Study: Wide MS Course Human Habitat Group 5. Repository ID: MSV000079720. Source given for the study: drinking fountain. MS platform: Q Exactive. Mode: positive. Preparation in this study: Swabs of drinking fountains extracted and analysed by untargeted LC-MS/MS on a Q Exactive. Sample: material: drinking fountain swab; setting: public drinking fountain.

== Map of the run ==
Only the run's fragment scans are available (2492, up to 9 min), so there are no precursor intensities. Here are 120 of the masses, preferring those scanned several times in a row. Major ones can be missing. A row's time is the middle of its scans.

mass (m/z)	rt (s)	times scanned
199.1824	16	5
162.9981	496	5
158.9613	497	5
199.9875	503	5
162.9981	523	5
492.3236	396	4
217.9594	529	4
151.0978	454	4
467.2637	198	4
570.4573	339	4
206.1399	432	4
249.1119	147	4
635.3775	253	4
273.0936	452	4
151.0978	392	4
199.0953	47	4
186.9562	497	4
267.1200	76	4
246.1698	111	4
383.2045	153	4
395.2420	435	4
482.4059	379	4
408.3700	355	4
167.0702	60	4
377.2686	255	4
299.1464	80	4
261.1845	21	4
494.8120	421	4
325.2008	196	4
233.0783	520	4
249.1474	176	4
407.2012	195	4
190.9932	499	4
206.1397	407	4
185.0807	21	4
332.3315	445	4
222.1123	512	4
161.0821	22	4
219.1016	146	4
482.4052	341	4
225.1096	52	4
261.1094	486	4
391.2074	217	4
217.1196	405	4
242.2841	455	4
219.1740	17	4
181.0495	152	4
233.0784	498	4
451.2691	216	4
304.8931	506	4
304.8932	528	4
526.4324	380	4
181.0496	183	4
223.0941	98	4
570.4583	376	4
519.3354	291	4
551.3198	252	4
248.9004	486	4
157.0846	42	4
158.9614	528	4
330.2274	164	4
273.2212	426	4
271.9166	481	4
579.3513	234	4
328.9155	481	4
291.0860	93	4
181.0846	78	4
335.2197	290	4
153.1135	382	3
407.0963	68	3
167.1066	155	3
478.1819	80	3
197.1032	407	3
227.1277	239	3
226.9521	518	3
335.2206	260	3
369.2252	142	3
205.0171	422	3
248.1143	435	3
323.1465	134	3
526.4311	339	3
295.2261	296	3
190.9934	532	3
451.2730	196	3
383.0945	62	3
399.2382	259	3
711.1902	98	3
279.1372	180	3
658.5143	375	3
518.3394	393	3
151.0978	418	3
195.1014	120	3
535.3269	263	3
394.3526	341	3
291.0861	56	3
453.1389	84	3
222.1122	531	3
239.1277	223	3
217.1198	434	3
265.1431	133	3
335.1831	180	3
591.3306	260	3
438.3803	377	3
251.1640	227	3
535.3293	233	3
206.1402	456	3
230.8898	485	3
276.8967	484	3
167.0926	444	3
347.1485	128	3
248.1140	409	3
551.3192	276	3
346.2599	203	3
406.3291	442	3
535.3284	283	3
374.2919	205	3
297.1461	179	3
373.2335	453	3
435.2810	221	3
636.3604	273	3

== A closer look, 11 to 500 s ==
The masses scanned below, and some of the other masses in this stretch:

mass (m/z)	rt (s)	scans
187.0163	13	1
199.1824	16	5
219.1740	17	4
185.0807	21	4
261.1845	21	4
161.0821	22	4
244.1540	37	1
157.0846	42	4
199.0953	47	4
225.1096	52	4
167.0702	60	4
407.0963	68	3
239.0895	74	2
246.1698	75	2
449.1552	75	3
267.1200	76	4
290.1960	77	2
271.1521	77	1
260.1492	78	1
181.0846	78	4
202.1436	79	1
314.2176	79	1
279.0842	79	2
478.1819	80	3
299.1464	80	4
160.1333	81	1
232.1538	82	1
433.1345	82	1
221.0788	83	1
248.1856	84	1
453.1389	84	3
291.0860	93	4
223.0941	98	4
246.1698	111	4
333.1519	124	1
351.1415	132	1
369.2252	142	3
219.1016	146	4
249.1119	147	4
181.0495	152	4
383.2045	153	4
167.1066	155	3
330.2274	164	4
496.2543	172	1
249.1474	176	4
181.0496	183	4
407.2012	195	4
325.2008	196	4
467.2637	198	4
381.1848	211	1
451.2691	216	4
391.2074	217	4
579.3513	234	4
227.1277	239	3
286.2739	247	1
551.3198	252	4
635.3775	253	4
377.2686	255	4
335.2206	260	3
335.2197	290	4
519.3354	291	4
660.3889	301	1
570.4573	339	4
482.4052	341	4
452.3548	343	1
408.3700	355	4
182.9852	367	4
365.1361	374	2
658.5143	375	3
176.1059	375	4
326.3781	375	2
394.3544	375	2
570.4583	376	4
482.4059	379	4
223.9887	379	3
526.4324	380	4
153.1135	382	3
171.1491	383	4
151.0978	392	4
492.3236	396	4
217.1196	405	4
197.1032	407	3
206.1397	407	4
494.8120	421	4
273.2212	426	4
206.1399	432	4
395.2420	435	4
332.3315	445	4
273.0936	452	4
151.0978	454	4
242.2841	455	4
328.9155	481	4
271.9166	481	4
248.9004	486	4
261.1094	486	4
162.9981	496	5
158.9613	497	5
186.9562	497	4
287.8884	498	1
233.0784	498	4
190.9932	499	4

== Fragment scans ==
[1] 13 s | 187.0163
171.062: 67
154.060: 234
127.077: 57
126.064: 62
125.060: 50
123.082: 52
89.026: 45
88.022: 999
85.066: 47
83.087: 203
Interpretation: Formula candidates: C6H7N2O3S+, score 0.09. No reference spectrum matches.

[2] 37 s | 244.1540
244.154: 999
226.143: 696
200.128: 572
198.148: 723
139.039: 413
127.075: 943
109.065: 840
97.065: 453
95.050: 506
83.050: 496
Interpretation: Ion formula C12H22NO4+; adduct and structure open.

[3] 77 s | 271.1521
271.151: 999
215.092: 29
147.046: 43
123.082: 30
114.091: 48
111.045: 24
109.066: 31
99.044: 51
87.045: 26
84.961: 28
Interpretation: Reads as inorganic or metal-containing ion. A better scan would help confirm this.

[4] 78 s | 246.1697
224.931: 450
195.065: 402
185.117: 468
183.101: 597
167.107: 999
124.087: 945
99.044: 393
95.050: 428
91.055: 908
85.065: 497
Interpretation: Ion formula probably C12H24NO4+.

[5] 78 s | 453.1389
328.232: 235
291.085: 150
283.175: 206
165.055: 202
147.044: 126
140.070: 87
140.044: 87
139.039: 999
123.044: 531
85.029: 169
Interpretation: [M+H]+ of C21H24O11; a weak lead is Catechin 7-O-glucopyranoside, OCC1OC(Oc2cc(O)c3c(c2)OC(c2ccc(O)c(O)c2)C(O)C3)C(O)C(O)C1O or something close to it. Likely class: Flavonoids.
Ranked candidates for C21H24O11 [M+H]+: Catechin 7-O-glucopyranoside, OCC1OC(Oc2cc(O)c3c(c2)OC(c2ccc(O)c(O)c2)C(O)C3)C(O)C(O)C1O (20%) | Catechin-5-O-glucoside, OCC1OC(Oc2cc(O)cc3c2CC(O)C(c2ccc(O)c(O)c2)O3)C(O)C(O)C1O (12%) | Catechin 3-O-glucose, OCC1OC(OC2Cc3c(O)cc(O)cc3OC2c2ccc(O)c(O)c2)C(O)C(O)C1O (8%) | Catechin 3'-glucoside, OCC1OC(Oc2cc(C3Oc4cc(O)cc(O)c4CC3O)ccc2O)C(O)C(O)C1O (5%) | Catechin 4'-O-glucopyranoside, OCC1OC(Oc2ccc(C3Oc4cc(O)cc(O)c4CC3O)cc2O)C(O)C(O)C1O (4%) | something else (51%)
Peak formulas, by exact mass: 165.055 C9H9O3+ | 147.044 C9H7O2+ | 139.039 C7H7O3+ | 123.044 C7H7O2+ | 85.029 C4H5O2+

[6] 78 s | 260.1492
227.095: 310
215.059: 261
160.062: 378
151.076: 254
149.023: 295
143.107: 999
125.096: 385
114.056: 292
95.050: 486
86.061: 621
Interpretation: Ion formula C12H22NO5+; adduct and structure open. A better scan would help confirm this.

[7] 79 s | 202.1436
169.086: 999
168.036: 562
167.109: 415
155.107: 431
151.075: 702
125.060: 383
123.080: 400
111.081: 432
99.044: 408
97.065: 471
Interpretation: Likely formula C10H16O3 ([M+NH4]+, ion C10H20NO3+).

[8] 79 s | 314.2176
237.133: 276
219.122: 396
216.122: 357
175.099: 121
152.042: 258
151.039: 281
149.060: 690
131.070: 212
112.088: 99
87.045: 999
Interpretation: Small ions: 87.045 C4H7O2+. Formula: undetermined. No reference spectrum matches.

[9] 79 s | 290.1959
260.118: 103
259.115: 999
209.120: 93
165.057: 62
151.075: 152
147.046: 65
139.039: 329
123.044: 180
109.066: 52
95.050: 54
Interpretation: Ion formula probably C14H28NO5+. This spectrum alone may not be enough to confirm it. Much of the strong signal is not assigned to this ion.

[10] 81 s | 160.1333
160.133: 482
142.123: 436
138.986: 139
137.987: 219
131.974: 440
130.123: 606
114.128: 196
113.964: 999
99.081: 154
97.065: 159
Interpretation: Ion formula C8H18NO2+; adduct and structure open.

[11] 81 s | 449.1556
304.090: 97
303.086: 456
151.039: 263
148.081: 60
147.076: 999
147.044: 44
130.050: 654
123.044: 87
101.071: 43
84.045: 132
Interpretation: Likely formula C21H24N2O9 ([M+H]+, ion C21H25N2O9+).
Ranked candidates for C21H24N2O9 [M+H]+: NC(=O)CCC(NCc1c(O)cc(O)c2c1OC(c1ccc(O)c(O)c1)C(O)C2)C(=O)O (in silico) (15%) | something else (85%)
Peak formulas, by exact mass: 303.086 C16H15O6+ (C5H10N2O3 lost) | 151.039 C8H7O3+ | 147.076 C5H11N2O3+ | 147.044 C9H7O2+ | 130.050 C5H8NO3+ | 123.044 C7H7O2+ | 101.071 C4H9N2O+ | 84.045 C4H6NO+

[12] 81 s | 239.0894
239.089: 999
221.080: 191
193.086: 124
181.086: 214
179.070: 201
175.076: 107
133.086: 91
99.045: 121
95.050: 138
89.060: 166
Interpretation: Neutral losses: H2O to 221.080. Small ions: 133.086 C6H13O3+, 99.045 C5H7O2+, 95.050 C6H7O+, 89.060 C4H9O2+. Formula candidates: C6H16N4O4P+, score 0.25. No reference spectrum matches.

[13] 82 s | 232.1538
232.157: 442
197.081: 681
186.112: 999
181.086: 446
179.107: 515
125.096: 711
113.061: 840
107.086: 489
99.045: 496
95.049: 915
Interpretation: Ion formula C11H22NO4+; adduct and structure open.

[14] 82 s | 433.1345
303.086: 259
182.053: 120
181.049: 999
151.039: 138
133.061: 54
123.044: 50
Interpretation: Ion formula C18H25O12+; adduct and structure open. A better scan would help confirm this.
Peak formulas, by exact mass: 303.086 C16H15O6+ | 181.049 C9H9O4+ | 151.039 C8H7O3+ | 123.044 C7H7O2+

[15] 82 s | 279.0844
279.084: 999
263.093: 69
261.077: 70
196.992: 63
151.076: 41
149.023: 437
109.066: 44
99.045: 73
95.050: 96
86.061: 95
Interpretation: Ion formula probably C12H16NaO6+. A better scan would help confirm this.
Ranked candidates for C12H16O6 [M+Na]+: Viridicatic acid, CCCCCC(=O)C1=C(O)C(CC(=O)O)OC1=O (10%) | something else (90%)
Peak formulas, by exact mass: 279.084 C12H16NaO6+ precursor | 151.076 C9H11O2+ (C3H5NaO4 lost) | 149.023 C8H5O3+ | 109.066 C7H9O+ (C5H7NaO5 lost)

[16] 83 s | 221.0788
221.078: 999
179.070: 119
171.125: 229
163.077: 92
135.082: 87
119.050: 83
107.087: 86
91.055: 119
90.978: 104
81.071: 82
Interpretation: Ion formula probably C10H14NaO4+. A better scan would help confirm this.

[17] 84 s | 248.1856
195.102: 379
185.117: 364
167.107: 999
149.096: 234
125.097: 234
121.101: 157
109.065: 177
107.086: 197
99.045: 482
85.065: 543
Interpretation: Likely formula C12H22O4 ([M+NH4]+, ion C12H26NO4+).
Peak formulas, by exact mass: 185.117 C10H17O3+ | 167.107 C10H15O2+ | 149.096 C10H13O+ | 109.065 C7H9O+ | 107.086 C8H11+ | 99.045 C5H7O2+ | 85.065 C5H9O+ (C7H17NO3 lost)

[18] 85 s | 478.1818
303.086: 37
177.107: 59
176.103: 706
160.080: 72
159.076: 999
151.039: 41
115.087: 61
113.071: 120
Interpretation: Formula candidates: C22H28N3O9+, score 0.55. The first would be C22H27N3O9 as [M+H]+. Assuming C22H28N3O9+: assigned product ions: 176.103 C6H14N3O3+, 159.076 C6H11N2O3+, 151.039 C8H7O3+, 115.087 C5H11N2O+, 113.071 C5H9N2O+. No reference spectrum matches.

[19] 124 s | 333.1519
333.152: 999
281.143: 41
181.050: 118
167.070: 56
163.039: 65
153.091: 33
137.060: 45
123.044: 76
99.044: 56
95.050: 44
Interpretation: Small ions: 153.091 C9H13O2+, 123.044 C7H7O2+, 99.044 C5H7O2+, 95.050 C6H7O+. Formula candidates: C13H26NaO8+, score 0.21. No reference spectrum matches.

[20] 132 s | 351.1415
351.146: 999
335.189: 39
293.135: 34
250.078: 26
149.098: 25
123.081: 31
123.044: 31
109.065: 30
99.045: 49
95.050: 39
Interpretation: Small ions: 123.044 C7H7O2+, 109.065 C7H9O+, 95.050 C6H7O+. Formula: undetermined. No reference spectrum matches.

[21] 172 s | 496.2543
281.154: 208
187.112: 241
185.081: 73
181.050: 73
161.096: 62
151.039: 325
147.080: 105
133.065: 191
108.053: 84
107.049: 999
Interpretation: [M+NH4]+ of C25H34O9; a weak lead is OCC1OC(OC(CCc2ccc(O)cc2)CC(O)CCc2ccc(O)cc2)C(O)C(O)C1O or something close to it.
Peak formulas, by exact mass: 187.112 C13H15O+ | 185.081 C9H13O4+ | 181.050 C9H9O4+ | 161.096 C11H13O+ | 151.039 C8H7O3+ | 147.080 C10H11O+ | 133.065 C9H9O+ | 107.049 C7H7O+

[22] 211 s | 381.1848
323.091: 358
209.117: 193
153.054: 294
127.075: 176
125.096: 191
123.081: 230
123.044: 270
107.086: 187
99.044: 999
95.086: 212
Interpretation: Small ions: 153.054 C8H9O3+, 127.075 C7H11O2+, 107.086 C8H11+, 99.044 C5H7O2+, 95.086 C7H11+. Formula: undetermined. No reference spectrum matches.

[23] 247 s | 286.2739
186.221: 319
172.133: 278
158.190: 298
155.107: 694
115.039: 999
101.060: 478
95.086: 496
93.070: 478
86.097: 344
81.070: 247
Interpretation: Small ions: 172.133 C9H18NO2+, 158.190 C10H24N+, 101.060 C5H9O2+, 86.097 C5H12N+. Formula: undetermined. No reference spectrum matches.

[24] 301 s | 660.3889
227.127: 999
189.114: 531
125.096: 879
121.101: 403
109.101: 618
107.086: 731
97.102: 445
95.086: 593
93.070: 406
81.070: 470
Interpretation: Formula candidates: C40H54NO7+, score 0.57. The first would be C40H53NO7 as [M+H]+. Assuming C40H54NO7+: assigned ions: 227.127 C12H19O4+, 109.101 C8H13+, 107.086 C8H11+, 97.102 C7H13+, 95.086 C7H11+, 93.070 C7H9+, 81.070 C6H9+. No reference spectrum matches.

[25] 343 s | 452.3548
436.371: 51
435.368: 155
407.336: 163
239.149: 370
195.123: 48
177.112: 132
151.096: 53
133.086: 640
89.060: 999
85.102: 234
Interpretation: Small ions: 151.096 C6H15O4+, 133.086 C6H13O3+, 89.060 C4H9O2+, 85.102 C6H13+. Formula: undetermined. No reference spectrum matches.

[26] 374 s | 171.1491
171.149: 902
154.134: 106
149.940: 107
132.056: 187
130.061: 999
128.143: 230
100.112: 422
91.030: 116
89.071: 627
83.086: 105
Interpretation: Ion formula probably C9H19N2O+.

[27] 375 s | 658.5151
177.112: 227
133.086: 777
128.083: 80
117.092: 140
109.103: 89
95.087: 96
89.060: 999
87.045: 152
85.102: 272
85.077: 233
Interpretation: Small ions: 133.086 C6H13O3+, 89.060 C4H9O2+, 85.102 C6H13+, 85.077 C4H9N2+. Formula: undetermined. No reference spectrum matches.

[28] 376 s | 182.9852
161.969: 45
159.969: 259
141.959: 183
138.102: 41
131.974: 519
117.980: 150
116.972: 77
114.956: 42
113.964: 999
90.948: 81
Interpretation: Reads as inorganic or metal-containing ion.

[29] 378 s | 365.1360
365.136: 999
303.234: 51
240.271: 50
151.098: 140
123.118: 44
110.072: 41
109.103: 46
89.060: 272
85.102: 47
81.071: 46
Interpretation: Ion formula probably C20H22NaO5+.
Peak formulas, by exact mass: 365.136 C20H22NaO5+ precursor | 123.118 C9H15+ | 81.071 C6H9+

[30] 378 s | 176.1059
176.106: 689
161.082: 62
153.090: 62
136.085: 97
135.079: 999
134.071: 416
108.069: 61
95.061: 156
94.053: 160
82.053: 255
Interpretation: Small ions: 161.082 C8H9N4+, 134.071 C7H8N3+. Formula: undetermined. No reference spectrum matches.

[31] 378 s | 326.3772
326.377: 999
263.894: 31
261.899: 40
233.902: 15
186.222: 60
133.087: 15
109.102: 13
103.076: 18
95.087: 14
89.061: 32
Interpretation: Ion formula C22H48N+; adduct and structure open. A better scan would help confirm this.

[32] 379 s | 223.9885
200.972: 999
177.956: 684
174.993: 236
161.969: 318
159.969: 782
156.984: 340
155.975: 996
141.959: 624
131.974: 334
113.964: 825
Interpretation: Reads as inorganic or metal-containing ion.

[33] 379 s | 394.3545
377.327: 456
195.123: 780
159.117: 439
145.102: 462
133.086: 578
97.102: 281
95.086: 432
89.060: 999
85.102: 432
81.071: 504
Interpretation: Small ions: 159.117 C12H15+, 145.102 C11H13+, 133.086 C6H13O3+, 97.102 C7H13+, 95.086 C7H11+, 89.060 C4H9O2+. Formula: undetermined. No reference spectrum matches.

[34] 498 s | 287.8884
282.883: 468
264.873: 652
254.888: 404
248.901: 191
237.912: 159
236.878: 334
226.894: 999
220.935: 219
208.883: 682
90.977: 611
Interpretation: Reads as inorganic or metal-containing ion.

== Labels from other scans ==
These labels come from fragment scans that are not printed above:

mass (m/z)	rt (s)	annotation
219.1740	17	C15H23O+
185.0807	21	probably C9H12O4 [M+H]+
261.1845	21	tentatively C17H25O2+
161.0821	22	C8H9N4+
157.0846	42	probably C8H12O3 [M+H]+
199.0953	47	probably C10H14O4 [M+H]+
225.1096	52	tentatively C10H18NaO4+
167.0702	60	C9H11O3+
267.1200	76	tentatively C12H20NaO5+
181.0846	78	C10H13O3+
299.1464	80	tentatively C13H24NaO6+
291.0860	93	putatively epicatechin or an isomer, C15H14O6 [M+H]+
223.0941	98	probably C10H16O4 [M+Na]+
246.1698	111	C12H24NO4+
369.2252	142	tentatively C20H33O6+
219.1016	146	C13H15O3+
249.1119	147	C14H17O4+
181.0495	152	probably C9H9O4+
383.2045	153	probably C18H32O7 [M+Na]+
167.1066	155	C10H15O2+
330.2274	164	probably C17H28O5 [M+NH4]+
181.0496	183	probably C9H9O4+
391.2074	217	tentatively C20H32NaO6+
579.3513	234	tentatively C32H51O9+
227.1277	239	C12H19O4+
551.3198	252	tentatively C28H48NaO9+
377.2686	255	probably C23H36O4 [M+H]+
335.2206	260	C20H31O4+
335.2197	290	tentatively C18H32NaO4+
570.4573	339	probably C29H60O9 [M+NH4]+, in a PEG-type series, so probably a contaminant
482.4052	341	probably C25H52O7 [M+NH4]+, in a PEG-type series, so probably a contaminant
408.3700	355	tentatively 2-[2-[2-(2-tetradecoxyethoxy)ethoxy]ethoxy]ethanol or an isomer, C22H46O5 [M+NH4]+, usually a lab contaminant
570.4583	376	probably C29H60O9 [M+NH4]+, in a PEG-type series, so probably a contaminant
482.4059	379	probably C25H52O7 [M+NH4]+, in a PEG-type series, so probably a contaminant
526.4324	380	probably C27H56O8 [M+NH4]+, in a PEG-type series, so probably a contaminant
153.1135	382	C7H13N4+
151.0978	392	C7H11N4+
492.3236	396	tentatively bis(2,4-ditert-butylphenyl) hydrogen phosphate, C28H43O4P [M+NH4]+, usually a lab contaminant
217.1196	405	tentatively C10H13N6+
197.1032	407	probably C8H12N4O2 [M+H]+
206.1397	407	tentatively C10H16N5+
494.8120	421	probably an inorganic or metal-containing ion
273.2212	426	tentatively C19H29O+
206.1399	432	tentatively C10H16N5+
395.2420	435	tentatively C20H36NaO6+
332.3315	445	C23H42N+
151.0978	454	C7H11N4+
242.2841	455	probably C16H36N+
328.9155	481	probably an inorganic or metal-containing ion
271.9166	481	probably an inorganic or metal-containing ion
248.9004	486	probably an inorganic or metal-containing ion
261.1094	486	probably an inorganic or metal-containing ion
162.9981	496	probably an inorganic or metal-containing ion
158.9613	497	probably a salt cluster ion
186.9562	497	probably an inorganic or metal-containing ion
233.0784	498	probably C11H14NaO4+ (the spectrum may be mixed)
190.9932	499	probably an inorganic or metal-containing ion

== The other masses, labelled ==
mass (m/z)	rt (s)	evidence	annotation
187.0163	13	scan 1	unlabelled
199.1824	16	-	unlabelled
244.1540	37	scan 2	probably C12H22NO4+
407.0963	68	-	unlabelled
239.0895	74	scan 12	unlabelled
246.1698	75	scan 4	tentatively C12H24NO4+
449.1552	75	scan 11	probably C21H24N2O9 [M+H]+
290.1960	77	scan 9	tentatively C14H28NO5+ (the spectrum may be mixed)
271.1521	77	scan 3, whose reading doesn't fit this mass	unlabelled
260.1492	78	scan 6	probably C12H22NO5+
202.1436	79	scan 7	probably C10H16O3 [M+NH4]+
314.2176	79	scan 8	unlabelled
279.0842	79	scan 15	tentatively C12H16NaO6+
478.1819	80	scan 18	unlabelled
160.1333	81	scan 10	probably C8H18NO2+
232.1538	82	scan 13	probably C11H22NO4+
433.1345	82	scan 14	probably C18H25O12+
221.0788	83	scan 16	tentatively C10H14NaO4+
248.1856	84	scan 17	probably C12H22O4 [M+NH4]+
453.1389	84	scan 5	tentatively Catechin 7-O-glucopyranoside or an isomer, C21H24O11 [M+H]+
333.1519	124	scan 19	unlabelled
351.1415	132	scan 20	unlabelled
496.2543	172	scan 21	tentatively OCC1OC(OC(CCc2ccc(O)cc2)CC(O)CCc2ccc(O)cc2)C(O)C(O)C1O or an isomer, C25H34O9 [M+NH4]+
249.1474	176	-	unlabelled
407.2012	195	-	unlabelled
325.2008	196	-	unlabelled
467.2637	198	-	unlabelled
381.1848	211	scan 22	unlabelled
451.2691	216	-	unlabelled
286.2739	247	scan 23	unlabelled
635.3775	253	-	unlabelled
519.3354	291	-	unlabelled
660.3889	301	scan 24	unlabelled
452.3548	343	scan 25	unlabelled
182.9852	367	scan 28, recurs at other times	probably an inorganic or metal-containing ion (perhaps background, or a peak's tail)
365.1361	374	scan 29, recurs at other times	tentatively C20H22NaO5+ (perhaps background, or a peak's tail)
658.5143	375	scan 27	unlabelled
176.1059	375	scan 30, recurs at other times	unlabelled (perhaps background, or a peak's tail)
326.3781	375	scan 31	probably C22H48N+
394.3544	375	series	likely a PEG-type polymer or detergent, in a series 44.026 Da apart in neutral mass
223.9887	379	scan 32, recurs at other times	probably an inorganic or metal-containing ion (perhaps background, or a peak's tail)
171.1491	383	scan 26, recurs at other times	tentatively C9H19N2O+ (perhaps background, or a peak's tail)
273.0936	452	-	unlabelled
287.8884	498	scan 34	probably an inorganic or metal-containing ion